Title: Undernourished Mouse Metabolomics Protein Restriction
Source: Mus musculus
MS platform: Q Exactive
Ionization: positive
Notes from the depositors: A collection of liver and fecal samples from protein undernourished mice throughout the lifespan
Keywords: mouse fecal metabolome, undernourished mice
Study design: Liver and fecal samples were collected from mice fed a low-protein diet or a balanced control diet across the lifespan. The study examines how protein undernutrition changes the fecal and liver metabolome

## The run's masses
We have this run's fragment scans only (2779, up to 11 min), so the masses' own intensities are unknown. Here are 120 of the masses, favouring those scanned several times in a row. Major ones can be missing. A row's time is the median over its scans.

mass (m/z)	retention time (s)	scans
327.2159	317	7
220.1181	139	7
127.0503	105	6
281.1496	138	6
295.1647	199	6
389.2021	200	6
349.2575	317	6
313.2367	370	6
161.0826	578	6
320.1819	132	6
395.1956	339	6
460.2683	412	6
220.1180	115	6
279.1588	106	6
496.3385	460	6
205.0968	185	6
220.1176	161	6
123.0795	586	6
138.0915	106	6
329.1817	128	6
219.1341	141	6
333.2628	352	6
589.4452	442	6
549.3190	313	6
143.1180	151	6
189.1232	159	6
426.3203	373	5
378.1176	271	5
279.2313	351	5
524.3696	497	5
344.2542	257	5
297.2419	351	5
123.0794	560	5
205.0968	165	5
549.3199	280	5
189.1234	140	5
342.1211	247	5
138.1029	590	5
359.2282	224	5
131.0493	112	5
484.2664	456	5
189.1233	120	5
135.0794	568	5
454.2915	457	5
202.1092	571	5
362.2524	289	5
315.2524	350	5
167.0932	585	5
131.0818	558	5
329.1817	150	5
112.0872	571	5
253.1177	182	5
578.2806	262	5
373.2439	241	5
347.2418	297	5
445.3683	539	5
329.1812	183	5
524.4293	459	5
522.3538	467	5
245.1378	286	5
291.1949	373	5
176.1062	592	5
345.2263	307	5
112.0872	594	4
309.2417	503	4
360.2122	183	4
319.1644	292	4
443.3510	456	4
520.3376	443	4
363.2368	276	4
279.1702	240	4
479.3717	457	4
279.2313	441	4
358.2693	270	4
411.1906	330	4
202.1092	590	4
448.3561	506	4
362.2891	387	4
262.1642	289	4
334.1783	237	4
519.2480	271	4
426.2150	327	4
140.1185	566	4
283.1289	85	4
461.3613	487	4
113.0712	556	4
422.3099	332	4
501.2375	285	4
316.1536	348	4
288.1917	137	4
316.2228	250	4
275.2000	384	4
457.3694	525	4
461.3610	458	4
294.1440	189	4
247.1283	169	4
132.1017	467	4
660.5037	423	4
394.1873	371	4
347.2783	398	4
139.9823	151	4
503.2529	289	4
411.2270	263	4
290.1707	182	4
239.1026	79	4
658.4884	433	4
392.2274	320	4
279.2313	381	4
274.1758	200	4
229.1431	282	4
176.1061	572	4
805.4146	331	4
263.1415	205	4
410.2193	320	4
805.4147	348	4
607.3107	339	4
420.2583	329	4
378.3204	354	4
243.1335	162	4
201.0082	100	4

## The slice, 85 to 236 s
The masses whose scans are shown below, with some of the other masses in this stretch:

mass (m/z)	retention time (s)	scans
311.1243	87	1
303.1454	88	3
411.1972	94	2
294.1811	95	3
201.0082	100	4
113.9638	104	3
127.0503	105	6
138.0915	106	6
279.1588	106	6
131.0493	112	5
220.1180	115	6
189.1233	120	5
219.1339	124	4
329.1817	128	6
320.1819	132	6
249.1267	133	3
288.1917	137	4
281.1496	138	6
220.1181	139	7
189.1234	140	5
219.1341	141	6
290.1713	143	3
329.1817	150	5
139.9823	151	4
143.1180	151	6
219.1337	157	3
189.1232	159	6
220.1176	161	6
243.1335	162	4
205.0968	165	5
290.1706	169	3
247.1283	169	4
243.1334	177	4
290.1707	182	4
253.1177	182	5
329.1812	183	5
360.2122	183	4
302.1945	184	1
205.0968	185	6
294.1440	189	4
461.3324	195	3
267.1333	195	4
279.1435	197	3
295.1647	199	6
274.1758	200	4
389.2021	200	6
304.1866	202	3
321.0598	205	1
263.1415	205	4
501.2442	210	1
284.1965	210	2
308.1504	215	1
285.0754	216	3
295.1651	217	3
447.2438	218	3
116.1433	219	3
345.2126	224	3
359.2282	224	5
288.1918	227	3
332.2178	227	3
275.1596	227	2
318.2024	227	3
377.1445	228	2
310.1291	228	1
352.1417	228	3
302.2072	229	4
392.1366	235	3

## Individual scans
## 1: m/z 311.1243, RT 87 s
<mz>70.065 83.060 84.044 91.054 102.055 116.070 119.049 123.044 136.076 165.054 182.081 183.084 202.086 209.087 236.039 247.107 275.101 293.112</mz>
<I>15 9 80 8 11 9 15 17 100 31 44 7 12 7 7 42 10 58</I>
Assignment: Formula C14H18N2O6, ion [M+H]+. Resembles alpha-Glutamyl-Tyrosine (NC(CCC(=O)O)C(O)=NC(Cc1ccc(O)cc1)C(=O)O) but not peak for peak; possibly an isomer. Compound class: Organic acids and derivatives > Carboxylic acids and derivatives.
Assigned peaks: 84.044 = C4H6NO+; 102.055 = C4H8NO2+; 136.076 = C8H10NO+; 165.054 = C9H9O3+; 182.081 = C9H12NO3+; 202.086 = C12H12NO2+; 247.107 = C13H15N2O3+ loss of CH2O2 + H2O; 293.112 = C14H17N2O5+ loss of H2O

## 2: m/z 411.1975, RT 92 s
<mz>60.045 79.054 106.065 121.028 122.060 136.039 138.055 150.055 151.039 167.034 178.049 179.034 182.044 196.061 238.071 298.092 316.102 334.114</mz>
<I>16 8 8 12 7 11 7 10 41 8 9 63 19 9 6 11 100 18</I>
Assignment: Ion C16H31N2O10+, likely [M+NH4]+ of C16H27NO10; structure open. (p = 0.93). Likely class: Organooxygen compounds.
Assigned peaks: 60.045 = C2H6NO+; 79.054 = C6H7+; 106.065 = C7H8N+; 121.028 = C7H5O2+; 122.060 = C7H8NO+; 136.039 = C7H6NO2+; 138.055 = C7H8NO2+; 150.055 = C8H8NO2+; 151.039 = C8H7O3+; 167.034 = C8H7O4+; 178.049 = C9H8NO3+; 179.034 = C9H7O4+; 182.044 = C8H8NO4+; 298.092 = C13H16NO7+; 316.102 = C13H18NO8+; 334.114 = C13H20NO9+

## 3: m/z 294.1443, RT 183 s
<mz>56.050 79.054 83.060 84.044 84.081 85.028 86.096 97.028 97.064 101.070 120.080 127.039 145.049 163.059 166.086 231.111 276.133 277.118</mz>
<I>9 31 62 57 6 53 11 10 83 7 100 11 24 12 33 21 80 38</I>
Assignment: Ion C14H20N3O4+; neutral C14H19N3O4, RDBE 7; structure open.
Assigned peaks: 56.050 = C3H6N+; 79.054 = C6H7+; 83.060 = C4H7N2+; 84.044 = C4H6NO+; 84.081 = C5H10N+; 85.028 = C4H5O2+; 86.096 = C5H12N+; 97.028 = C5H5O2+; 97.064 = C6H9O+; 101.070 = C4H9N2O+; 120.080 = C8H10N+; 127.039 = C6H7O3+; 145.049 = C6H9O4+; 166.086 = C9H12NO2+; 231.111 = C13H15N2O2+ loss of CH5NO2; 276.133 = C14H18N3O3+ loss of H2O; 277.118 = C14H17N2O4+ loss of NH3

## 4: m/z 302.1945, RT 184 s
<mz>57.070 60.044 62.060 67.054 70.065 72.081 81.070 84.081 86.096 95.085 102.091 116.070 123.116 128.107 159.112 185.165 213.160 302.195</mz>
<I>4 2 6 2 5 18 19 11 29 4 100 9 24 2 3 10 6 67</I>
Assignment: The ion is C15H28NO5+. (p = 0.94).
Assigned peaks: 62.060 = C2H8NO+; 70.065 = C4H8N+; 72.081 = C4H10N+; 81.070 = C6H9+; 84.081 = C5H10N+; 86.096 = C5H12N+; 95.085 = C7H11+; 102.091 = C5H12NO+; 116.070 = C5H10NO2+; 123.116 = C9H15+; 302.195 = C15H28NO5+ (precursor)
Possible structures for C15H27NO5 [M+H]+ (probability): 15% CC1(C)CC(OC(=O)CCC(=O)O)CC(C)(C)N1CCO; 85% not listed

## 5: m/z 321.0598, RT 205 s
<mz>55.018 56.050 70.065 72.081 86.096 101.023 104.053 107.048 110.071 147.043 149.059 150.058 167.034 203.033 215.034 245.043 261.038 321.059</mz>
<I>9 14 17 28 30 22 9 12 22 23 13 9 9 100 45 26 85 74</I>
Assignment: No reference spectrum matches. No formula scored well. Losses from the precursor: C2H4O2 to 261.038. Small ions: 101.023 C4H5O3+, 86.096 C5H12N+, 72.081 C4H10N+, 70.065 C4H8N+, 56.050 C3H6N+, 55.018 C3H3O+.

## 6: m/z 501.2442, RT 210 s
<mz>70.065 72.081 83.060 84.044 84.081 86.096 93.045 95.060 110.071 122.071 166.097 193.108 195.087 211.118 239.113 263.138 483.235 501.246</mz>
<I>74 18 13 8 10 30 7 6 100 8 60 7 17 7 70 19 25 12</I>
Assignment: Ion C24H33N6O6+, likely [M+H]+ of C24H32N6O6; structure open. (p = 0.98). Likely class: Polypeptides.
Assigned peaks: 70.065 = C4H8N+; 72.081 = C4H10N+; 83.060 = C4H7N2+; 84.044 = C4H6NO+; 84.081 = C5H10N+; 86.096 = C5H12N+; 93.045 = C5H5N2+; 95.060 = C5H7N2+; 110.071 = C5H8N3+; 122.071 = C6H8N3+; 166.097 = C8H12N3O+; 193.108 = C9H13N4O+; 195.087 = C8H11N4O2+; 239.113 = C10H15N4O3+; 263.138 = C14H19N2O3+; 483.235 = C24H31N6O5+ loss of H2O; 501.246 = C24H33N6O6+ (precursor)
Possible structures for C24H32N6O6 [M+H]+ (probability): 21% CC(O)C(NC(=O)C(N)Cc1cnc[nH]1)C(=O)N1CCCC1C(=O)NC(Cc1ccccc1)C(=O)O (in silico); 79% not listed

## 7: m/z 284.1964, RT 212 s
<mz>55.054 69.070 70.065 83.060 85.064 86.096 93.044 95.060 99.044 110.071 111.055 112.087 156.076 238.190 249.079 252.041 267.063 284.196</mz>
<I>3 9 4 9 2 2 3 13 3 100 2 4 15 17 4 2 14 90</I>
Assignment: Ion C14H26N3O3+, likely [M+H]+ of C14H25N3O3; structure open. (p = 0.94). Likely class: Carboxylic acids and derivatives.
Assigned peaks: 69.070 = C5H9+; 83.060 = C4H7N2+; 95.060 = C5H7N2+; 110.071 = C5H8N3+; 112.087 = C5H10N3+; 156.076 = C6H10N3O2+; 238.190 = C13H24N3O+ loss of CH2O2; 284.196 = C14H26N3O3+ (precursor)

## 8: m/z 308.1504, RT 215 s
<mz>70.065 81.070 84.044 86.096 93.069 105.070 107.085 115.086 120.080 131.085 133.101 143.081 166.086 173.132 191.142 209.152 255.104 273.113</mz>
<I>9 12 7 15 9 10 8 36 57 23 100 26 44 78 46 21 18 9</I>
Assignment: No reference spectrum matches. No formula scored well. Small ions: 173.132 C13H17+, 133.101 C10H13+, 131.085 C10H11+, 120.080 C8H10N+, 115.086 C5H11N2O+, 107.085 C8H11+, 105.070 C8H9+, 93.069 C7H9+, 86.096 C5H12N+, 84.044 C4H6NO+, 81.070 C6H9+, 70.065 C4H8N+.

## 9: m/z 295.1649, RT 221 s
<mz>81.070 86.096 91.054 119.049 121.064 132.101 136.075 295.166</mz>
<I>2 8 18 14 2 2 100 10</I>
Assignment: [M+H]+ of C15H22N2O4: H-Tyr-Leu-OH, CC(C)CC(NC(=O)C(N)Cc1ccc(O)cc1)C(=O)O, or an isomer much like it. (p = 0.94). Likely class: Carboxylic acids and derivatives.
Assigned peaks: 86.096 = C5H12N+; 91.054 = C7H7+; 119.049 = C8H7O+; 136.075 = C8H10NO+; 295.166 = C15H23N2O4+ (precursor)
Possible structures for C15H22N2O4 [M+H]+ (probability): 40% H-Tyr-Leu-OH, CC(C)CC(NC(=O)C(N)Cc1ccc(O)cc1)C(=O)O; 9% H-Tyr-Ile-OH, CCC(C)C(NC(=O)C(N)Cc1ccc(O)cc1)C(=O)O; 51% not listed

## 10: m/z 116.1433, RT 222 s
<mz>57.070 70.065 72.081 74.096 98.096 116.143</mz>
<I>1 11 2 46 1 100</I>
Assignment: Ion C7H18N+, likely [M+H]+ of C7H17N; structure open. (p = 0.96). Likely class: Organonitrogen compounds.
Assigned peaks: 72.081 = C4H10N+ loss of C3H8; 74.096 = C4H12N+ loss of C3H6; 116.143 = C7H18N+ (precursor)
Possible structures for C7H17N [M+H]+ (probability): 10% N,N-diethylpropan-2-amine, CCN(CC)C(C)C; 6% CCCN(CC)CC; 84% not listed

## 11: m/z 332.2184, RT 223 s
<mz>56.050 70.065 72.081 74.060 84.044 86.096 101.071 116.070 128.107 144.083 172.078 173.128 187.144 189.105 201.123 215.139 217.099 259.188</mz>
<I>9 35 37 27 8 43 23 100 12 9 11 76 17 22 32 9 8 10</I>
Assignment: Ion C15H30N3O5+, likely [M+H]+ of C15H29N3O5; structure open. (p = 0.95).
Assigned peaks: 56.050 = C3H6N+; 70.065 = C4H8N+; 72.081 = C4H10N+; 74.060 = C3H8NO+; 84.044 = C4H6NO+; 86.096 = C5H12N+; 101.071 = C4H9N2O+; 116.070 = C5H10NO2+; 128.107 = C7H14NO+; 173.128 = C8H17N2O2+; 187.144 = C9H19N2O2+; 201.123 = C9H17N2O3+; 215.139 = C10H19N2O3+
Possible structures for C15H29N3O5 [M+H]+ (probability): 21% Thr-Val-Ile, CCC(C)C(NC(=O)C(NC(=O)C(N)C(C)O)C(C)C)C(=O)O; 17% Thr-Val-Leu, CC(C)CC(NC(=O)C(NC(=O)C(N)C(C)O)C(C)C)C(=O)O; 62% not listed

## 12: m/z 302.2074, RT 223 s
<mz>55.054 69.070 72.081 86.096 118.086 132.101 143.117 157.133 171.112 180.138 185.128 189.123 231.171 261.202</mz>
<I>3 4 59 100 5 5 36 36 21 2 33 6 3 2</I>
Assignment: Ion C14H28N3O4+, likely [M+H]+ of C14H27N3O4; structure open. (p = 0.96).
Assigned peaks: 69.070 = C5H9+; 72.081 = C4H10N+; 86.096 = C5H12N+; 118.086 = C5H12NO2+; 132.101 = C6H14NO2+; 143.117 = C7H15N2O+; 157.133 = C8H17N2O+; 171.112 = C8H15N2O2+; 185.128 = C9H17N2O2+; 189.123 = C8H17N2O3+
Possible structures for C14H27N3O4 [M+H]+ (probability): 17% Ala-Val-Ile, CCC(C)C(NC(=O)C(NC(=O)C(C)N)C(C)C)C(=O)O; 12% Ala-Val-Leu, CC(C)CC(NC(=O)C(NC(=O)C(C)N)C(C)C)C(=O)O; 71% not listed

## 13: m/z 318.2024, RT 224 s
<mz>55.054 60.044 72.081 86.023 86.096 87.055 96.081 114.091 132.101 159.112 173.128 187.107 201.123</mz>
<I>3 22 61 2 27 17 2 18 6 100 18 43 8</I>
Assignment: Ion C14H28N3O5+, likely [M+H]+ of C14H27N3O5; structure open. (p = 0.98). Likely class: Carboxylic acids and derivatives.
Assigned peaks: 60.044 = C2H6NO+; 72.081 = C4H10N+; 86.096 = C5H12N+; 87.055 = C3H7N2O+; 114.091 = C6H12NO+; 132.101 = C6H14NO2+; 159.112 = C7H15N2O2+; 173.128 = C8H17N2O2+; 187.107 = C8H15N2O3+; 201.123 = C9H17N2O3+
Possible structures for C14H27N3O5 [M+H]+ (probability): 15% Ser-Val-Leu, CC(C)CC(NC(=O)C(NC(=O)C(N)CO)C(C)C)C(=O)O; 12% Ser-Val-Ile, CCC(C)C(NC(=O)C(NC(=O)C(N)CO)C(C)C)C(=O)O; 73% not listed

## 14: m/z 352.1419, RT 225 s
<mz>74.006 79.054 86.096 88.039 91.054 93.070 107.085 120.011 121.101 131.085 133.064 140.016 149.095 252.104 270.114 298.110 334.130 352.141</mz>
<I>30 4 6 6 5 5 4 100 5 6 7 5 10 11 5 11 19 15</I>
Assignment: Ion C14H26NO7S+, likely [M+H]+ of C14H25NO7S; structure open. (p = 0.91). Likely class: Carboxylic acids and derivatives.
Assigned peaks: 74.006 = C2H4NS+; 86.096 = C5H12N+; 88.039 = C3H6NO2+; 91.054 = C7H7+; 93.070 = C7H9+; 107.085 = C8H11+; 120.011 = C3H6NO2S+; 121.101 = C9H13+; 131.085 = C10H11+; 133.064 = C9H9O+; 140.016 = C6H6NOS+; 149.095 = C10H13O+; 252.104 = C13H18NO2S+; 270.114 = C13H20NO3S+; 298.110 = C14H20NO4S+ loss of 3 H2O; 334.130 = C14H24NO6S+ loss of H2O; 352.141 = C14H26NO7S+ (precursor)
Possible structures for C14H25NO7S [M+H]+ (probability): 8% NC(CSC(CCCCCCCC(=O)O)C(O)C(=O)O)C(=O)O (in silico); 3% NC(CSC(C(=O)O)C(O)CCCCCCCC(=O)O)C(=O)O (in silico); 89% not listed

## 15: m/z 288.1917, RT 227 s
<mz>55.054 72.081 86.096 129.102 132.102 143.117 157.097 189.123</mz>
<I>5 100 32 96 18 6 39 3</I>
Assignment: Ion C13H26N3O4+, likely [M+H]+ of C13H25N3O4; structure open. (p = 0.99). Likely class: Carboxylic acids and derivatives.
Assigned peaks: 55.054 = C4H7+; 72.081 = C4H10N+; 86.096 = C5H12N+; 129.102 = C6H13N2O+; 132.102 = C6H14NO2+; 143.117 = C7H15N2O+; 157.097 = C7H13N2O2+
Possible structures for C13H25N3O4 [M+H]+ (probability): 32% Gly-Val-Leu, CC(C)CC(NC(=O)C(NC(=O)CN)C(C)C)C(=O)O; 7% Gly-Val-Ile, CCC(C)C(NC(=O)C(NC(=O)CN)C(C)C)C(=O)O; 61% not listed

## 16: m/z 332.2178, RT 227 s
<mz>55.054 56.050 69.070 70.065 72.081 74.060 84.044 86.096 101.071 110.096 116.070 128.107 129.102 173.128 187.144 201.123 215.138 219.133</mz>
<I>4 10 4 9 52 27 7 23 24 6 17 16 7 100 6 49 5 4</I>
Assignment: Ion C15H30N3O5+, likely [M+H]+ of C15H29N3O5; structure open. (p = 0.98).
Assigned peaks: 55.054 = C4H7+; 56.050 = C3H6N+; 69.070 = C5H9+; 70.065 = C4H8N+; 72.081 = C4H10N+; 74.060 = C3H8NO+; 84.044 = C4H6NO+; 86.096 = C5H12N+; 101.071 = C4H9N2O+; 110.096 = C7H12N+; 116.070 = C5H10NO2+; 128.107 = C7H14NO+; 129.102 = C6H13N2O+; 173.128 = C8H17N2O2+; 187.144 = C9H19N2O2+; 201.123 = C9H17N2O3+; 215.138 = C10H19N2O3+; 219.133 = C9H19N2O4+
Possible structures for C15H29N3O5 [M+H]+ (probability): 21% Thr-Val-Ile, CCC(C)C(NC(=O)C(NC(=O)C(N)C(C)O)C(C)C)C(=O)O; 17% Thr-Val-Leu, CC(C)CC(NC(=O)C(NC(=O)C(N)C(C)O)C(C)C)C(=O)O; 62% not listed

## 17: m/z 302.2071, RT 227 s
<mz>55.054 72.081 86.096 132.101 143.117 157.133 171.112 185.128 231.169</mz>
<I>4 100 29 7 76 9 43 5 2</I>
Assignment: Ion C14H28N3O4+, likely [M+H]+ of C14H27N3O4; structure open. (p = 0.99).
Assigned peaks: 72.081 = C4H10N+; 86.096 = C5H12N+; 132.101 = C6H14NO2+; 143.117 = C7H15N2O+; 157.133 = C8H17N2O+; 171.112 = C8H15N2O2+; 185.128 = C9H17N2O2+
Possible structures for C14H27N3O4 [M+H]+ (probability): 18% Ala-Val-Ile, CCC(C)C(NC(=O)C(NC(=O)C(C)N)C(C)C)C(=O)O; 12% Ala-Val-Leu, CC(C)CC(NC(=O)C(NC(=O)C(C)N)C(C)C)C(=O)O; 70% not listed

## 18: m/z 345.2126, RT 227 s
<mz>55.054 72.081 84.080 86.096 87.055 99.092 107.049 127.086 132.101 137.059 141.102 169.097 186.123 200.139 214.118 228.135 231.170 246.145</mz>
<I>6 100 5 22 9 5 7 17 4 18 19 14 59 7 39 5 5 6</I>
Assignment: Ion C15H29N4O5+, likely [M+H]+ of C15H28N4O5; structure open. (p = 0.98).
Assigned peaks: 55.054 = C4H7+; 72.081 = C4H10N+; 84.080 = C5H10N+; 86.096 = C5H12N+; 87.055 = C3H7N2O+; 99.092 = C5H11N2+; 107.049 = C7H7O+; 127.086 = C6H11N2O+; 132.101 = C6H14NO2+; 137.059 = C8H9O2+; 141.102 = C7H13N2O+; 169.097 = C8H13N2O2+; 186.123 = C8H16N3O2+; 200.139 = C9H18N3O2+; 214.118 = C9H16N3O3+; 231.170 = C11H23N2O3+; 246.145 = C10H20N3O4+ loss of C5H9NO
Possible structures for C15H28N4O5 [M+H]+ (probability): 11% Asn-Val-Ile, CCC(C)C(NC(=O)C(NC(=O)C(N)CC(N)=O)C(C)C)C(=O)O; 5% Asn-Val-Leu, CC(C)CC(NC(=O)C(NC(=O)C(N)CC(N)=O)C(C)C)C(=O)O; 84% not listed

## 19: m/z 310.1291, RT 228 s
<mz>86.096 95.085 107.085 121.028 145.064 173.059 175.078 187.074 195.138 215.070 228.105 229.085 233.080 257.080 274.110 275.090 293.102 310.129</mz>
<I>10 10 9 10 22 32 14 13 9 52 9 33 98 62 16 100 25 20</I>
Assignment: Tentative composition C12H24NO6S+. A better scan would help confirm this. Some main peaks are unassigned, so the spectrum may be mixed.

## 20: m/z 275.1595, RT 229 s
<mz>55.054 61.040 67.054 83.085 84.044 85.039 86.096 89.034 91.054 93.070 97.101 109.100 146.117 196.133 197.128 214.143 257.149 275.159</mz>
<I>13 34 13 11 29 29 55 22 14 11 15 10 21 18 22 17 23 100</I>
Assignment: The ion is C12H23N2O5+. (p = 0.98).
Assigned peaks: 55.054 = C4H7+; 67.054 = C5H7+; 83.085 = C6H11+; 84.044 = C4H6NO+; 85.039 = C3H5N2O+; 86.096 = C5H12N+; 89.034 = C2H5N2O2+; 91.054 = C7H7+; 93.070 = C7H9+; 97.101 = C7H13+; 109.100 = C8H13+; 146.117 = C7H16NO2+; 196.133 = C11H18NO2+ loss of CH5NO3; 197.128 = C10H17N2O2+ loss of C2H6O3; 214.143 = C11H20NO3+ loss of CH3NO2; 257.149 = C12H21N2O4+ loss of H2O; 275.159 = C12H23N2O5+ (precursor)

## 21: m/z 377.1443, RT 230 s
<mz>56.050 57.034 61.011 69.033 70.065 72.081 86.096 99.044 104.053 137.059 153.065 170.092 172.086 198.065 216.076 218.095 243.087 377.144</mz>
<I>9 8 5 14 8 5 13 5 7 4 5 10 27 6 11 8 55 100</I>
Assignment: C17H20N4O6, [M+H]+: Riboflavin or an isomer (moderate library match). Cc1cc2nc3c(=O)[nH]c(=O)nc-3n(CC(O)C(O)C(O)CO)c2cc1C. Belongs to Pteridines and derivatives.
Assigned peaks: 57.034 = C3H5O+; 69.033 = C4H5O+; 99.044 = C5H7O2+; 172.086 = C10H10N3+; 198.065 = C11H8N3O+; 216.076 = C11H10N3O2+; 377.144 = C17H21N4O6+ (precursor)

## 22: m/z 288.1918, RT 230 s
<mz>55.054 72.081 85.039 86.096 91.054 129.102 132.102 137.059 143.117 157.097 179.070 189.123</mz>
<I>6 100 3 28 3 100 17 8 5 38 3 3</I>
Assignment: Ion C13H26N3O4+, likely [M+H]+ of C13H25N3O4; structure open. (p = 0.98). Likely class: Carboxylic acids and derivatives.
Assigned peaks: 55.054 = C4H7+; 72.081 = C4H10N+; 86.096 = C5H12N+; 129.102 = C6H13N2O+; 132.102 = C6H14NO2+; 137.059 = C8H9O2+; 143.117 = C7H15N2O+; 157.097 = C7H13N2O2+
Possible structures for C13H25N3O4 [M+H]+ (probability): 32% Gly-Val-Leu, CC(C)CC(NC(=O)C(NC(=O)CN)C(C)C)C(=O)O; 7% Gly-Val-Ile, CCC(C)C(NC(=O)C(NC(=O)CN)C(C)C)C(=O)O; 61% not listed

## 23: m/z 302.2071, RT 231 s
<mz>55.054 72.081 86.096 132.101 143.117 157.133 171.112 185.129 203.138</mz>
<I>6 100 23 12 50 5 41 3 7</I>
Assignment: Ion C14H28N3O4+, likely [M+H]+ of C14H27N3O4; structure open. (p = 0.98).
Assigned peaks: 55.054 = C4H7+; 72.081 = C4H10N+; 86.096 = C5H12N+; 132.101 = C6H14NO2+; 143.117 = C7H15N2O+; 157.133 = C8H17N2O+; 171.112 = C8H15N2O2+; 203.138 = C9H19N2O3+ loss of C5H9NO
Possible structures for C14H27N3O4 [M+H]+ (probability): 18% Ala-Val-Ile, CCC(C)C(NC(=O)C(NC(=O)C(C)N)C(C)C)C(=O)O; 12% Ala-Val-Leu, CC(C)CC(NC(=O)C(NC(=O)C(C)N)C(C)C)C(=O)O; 70% not listed

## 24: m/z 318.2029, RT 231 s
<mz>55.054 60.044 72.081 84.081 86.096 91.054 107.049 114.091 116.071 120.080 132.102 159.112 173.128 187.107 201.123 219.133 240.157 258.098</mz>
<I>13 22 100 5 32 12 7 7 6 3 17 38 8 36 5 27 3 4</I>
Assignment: Ion C14H28N3O5+, likely [M+H]+ of C14H27N3O5; structure open. (p = 0.98). Likely class: Polypeptides.
Assigned peaks: 55.054 = C4H7+; 60.044 = C2H6NO+; 72.081 = C4H10N+; 84.081 = C5H10N+; 86.096 = C5H12N+; 91.054 = C7H7+; 107.049 = C7H7O+; 114.091 = C6H12NO+; 116.071 = C5H10NO2+; 132.102 = C6H14NO2+; 159.112 = C7H15N2O2+; 173.128 = C8H17N2O2+; 187.107 = C8H15N2O3+; 201.123 = C9H17N2O3+; 219.133 = C9H19N2O4+ loss of C5H9NO

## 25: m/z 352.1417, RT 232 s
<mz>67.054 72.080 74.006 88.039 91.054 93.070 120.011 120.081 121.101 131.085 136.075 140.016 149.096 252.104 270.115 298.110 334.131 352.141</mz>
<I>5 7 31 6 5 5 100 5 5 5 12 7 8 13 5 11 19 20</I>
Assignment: Ion C14H26NO7S+, likely [M+H]+ of C14H25NO7S; structure open. (p = 0.91). Likely class: Carboxylic acids and derivatives.
Assigned peaks: 67.054 = C5H7+; 72.080 = C4H10N+; 74.006 = C2H4NS+; 88.039 = C3H6NO2+; 91.054 = C7H7+; 93.070 = C7H9+; 120.011 = C3H6NO2S+; 120.081 = C8H10N+; 121.101 = C9H13+; 131.085 = C10H11+; 136.075 = C8H10NO+; 140.016 = C6H6NOS+; 149.096 = C10H13O+; 252.104 = C13H18NO2S+; 270.115 = C13H20NO3S+; 298.110 = C14H20NO4S+ loss of 3 H2O; 334.131 = C14H24NO6S+ loss of H2O; 352.141 = C14H26NO7S+ (precursor)
Possible structures for C14H25NO7S [M+H]+ (probability): 8% NC(CSC(CCCCCCCC(=O)O)C(O)C(=O)O)C(=O)O (in silico); 3% NC(CSC(C(=O)O)C(O)CCCCCCCC(=O)O)C(=O)O (in silico); 89% not listed

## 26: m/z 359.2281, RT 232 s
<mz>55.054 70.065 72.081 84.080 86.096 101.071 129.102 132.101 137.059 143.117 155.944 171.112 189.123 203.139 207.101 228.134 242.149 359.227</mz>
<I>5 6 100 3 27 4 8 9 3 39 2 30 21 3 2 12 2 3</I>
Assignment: Ion C16H31N4O5+, likely [M+H]+ of C16H30N4O5; structure open. (p = 0.96).
Assigned peaks: 55.054 = C4H7+; 70.065 = C4H8N+; 72.081 = C4H10N+; 86.096 = C5H12N+; 129.102 = C6H13N2O+; 132.101 = C6H14NO2+; 143.117 = C7H15N2O+; 171.112 = C8H15N2O2+; 189.123 = C8H17N2O3+; 228.134 = C10H18N3O3+; 359.227 = C16H31N4O5+ (precursor)

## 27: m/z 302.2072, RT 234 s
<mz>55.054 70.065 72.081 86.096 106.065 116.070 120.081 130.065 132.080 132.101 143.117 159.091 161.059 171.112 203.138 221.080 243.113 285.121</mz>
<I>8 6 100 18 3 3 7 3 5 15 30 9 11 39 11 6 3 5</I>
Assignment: Ion C14H28N3O4+, likely [M+H]+ of C14H27N3O4; structure open. (p = 0.94).
Assigned peaks: 55.054 = C4H7+; 70.065 = C4H8N+; 72.081 = C4H10N+; 86.096 = C5H12N+; 120.081 = C8H10N+; 132.080 = C9H10N+; 132.101 = C6H14NO2+; 143.117 = C7H15N2O+; 159.091 = C10H11N2+; 161.059 = C10H9O2+; 171.112 = C8H15N2O2+; 203.138 = C9H19N2O3+ loss of C5H9NO
Possible structures for C14H27N3O4 [M+H]+ (probability): 17% Ala-Val-Ile, CCC(C)C(NC(=O)C(NC(=O)C(C)N)C(C)C)C(=O)O; 12% Ala-Val-Leu, CC(C)CC(NC(=O)C(NC(=O)C(C)N)C(C)C)C(=O)O; 71% not listed

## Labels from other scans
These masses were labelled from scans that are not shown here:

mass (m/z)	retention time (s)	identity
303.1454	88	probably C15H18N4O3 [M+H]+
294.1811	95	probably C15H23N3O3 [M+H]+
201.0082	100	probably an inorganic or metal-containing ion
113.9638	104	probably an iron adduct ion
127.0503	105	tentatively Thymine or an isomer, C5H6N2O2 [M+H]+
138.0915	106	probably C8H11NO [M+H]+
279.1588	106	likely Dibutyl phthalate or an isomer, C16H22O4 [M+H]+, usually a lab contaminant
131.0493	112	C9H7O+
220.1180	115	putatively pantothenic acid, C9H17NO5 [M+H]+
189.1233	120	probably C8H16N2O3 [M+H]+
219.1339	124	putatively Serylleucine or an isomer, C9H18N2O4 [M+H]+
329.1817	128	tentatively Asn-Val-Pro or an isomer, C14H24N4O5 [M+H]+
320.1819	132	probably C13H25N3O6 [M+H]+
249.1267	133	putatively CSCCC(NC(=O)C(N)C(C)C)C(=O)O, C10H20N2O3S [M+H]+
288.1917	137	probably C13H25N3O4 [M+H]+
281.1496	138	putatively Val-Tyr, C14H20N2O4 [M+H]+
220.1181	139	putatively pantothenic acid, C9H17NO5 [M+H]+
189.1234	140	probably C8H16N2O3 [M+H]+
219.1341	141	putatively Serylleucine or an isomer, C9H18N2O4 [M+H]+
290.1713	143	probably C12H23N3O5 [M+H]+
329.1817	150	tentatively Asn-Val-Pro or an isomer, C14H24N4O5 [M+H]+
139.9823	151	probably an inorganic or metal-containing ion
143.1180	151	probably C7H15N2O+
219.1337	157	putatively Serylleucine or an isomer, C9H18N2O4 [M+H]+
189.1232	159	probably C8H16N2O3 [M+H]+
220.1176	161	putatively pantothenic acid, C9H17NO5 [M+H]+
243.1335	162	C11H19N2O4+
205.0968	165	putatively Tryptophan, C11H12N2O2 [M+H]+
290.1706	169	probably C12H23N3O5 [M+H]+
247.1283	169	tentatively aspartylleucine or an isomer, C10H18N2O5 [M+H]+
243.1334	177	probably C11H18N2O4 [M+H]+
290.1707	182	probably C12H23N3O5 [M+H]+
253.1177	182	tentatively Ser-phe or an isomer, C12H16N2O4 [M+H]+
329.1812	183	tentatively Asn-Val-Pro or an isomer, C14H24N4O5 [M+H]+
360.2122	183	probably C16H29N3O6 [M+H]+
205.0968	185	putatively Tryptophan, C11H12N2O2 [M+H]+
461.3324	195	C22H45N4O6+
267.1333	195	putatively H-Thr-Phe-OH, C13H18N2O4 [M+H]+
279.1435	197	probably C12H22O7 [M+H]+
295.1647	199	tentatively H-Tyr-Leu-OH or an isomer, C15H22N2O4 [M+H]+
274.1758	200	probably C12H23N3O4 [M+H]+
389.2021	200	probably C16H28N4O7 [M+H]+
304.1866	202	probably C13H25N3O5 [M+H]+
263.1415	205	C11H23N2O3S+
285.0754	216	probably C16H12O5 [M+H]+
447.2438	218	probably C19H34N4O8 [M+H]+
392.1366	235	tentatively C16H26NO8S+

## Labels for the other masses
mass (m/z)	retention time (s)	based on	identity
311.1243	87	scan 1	tentatively alpha-Glutamyl-Tyrosine or an isomer, C14H18N2O6 [M+H]+
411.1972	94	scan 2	probably C16H27NO10 [M+NH4]+
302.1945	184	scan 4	C15H28NO5+
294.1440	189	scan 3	C14H20N3O4+
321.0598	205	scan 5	unassigned
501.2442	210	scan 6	probably C24H32N6O6 [M+H]+
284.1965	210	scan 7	probably C14H25N3O3 [M+H]+
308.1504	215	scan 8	unassigned
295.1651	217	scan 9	H-Tyr-Leu-OH or an isomer, C15H22N2O4 [M+H]+
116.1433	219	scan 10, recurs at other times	probably C7H17N [M+H]+ (perhaps background, or a peak's tail)
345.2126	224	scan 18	probably C15H28N4O5 [M+H]+
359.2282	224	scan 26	probably C16H30N4O5 [M+H]+
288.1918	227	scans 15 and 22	probably C13H25N3O4 [M+H]+
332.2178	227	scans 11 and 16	probably C15H29N3O5 [M+H]+
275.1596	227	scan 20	C12H23N2O5+
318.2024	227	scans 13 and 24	probably C14H27N3O5 [M+H]+
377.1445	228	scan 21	tentatively Riboflavin or an isomer, C17H20N4O6 [M+H]+
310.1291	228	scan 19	tentatively C12H24NO6S+ (the spectrum may be mixed)
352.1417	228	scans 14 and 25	probably C14H25NO7S [M+H]+
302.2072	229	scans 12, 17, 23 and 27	probably C14H27N3O4 [M+H]+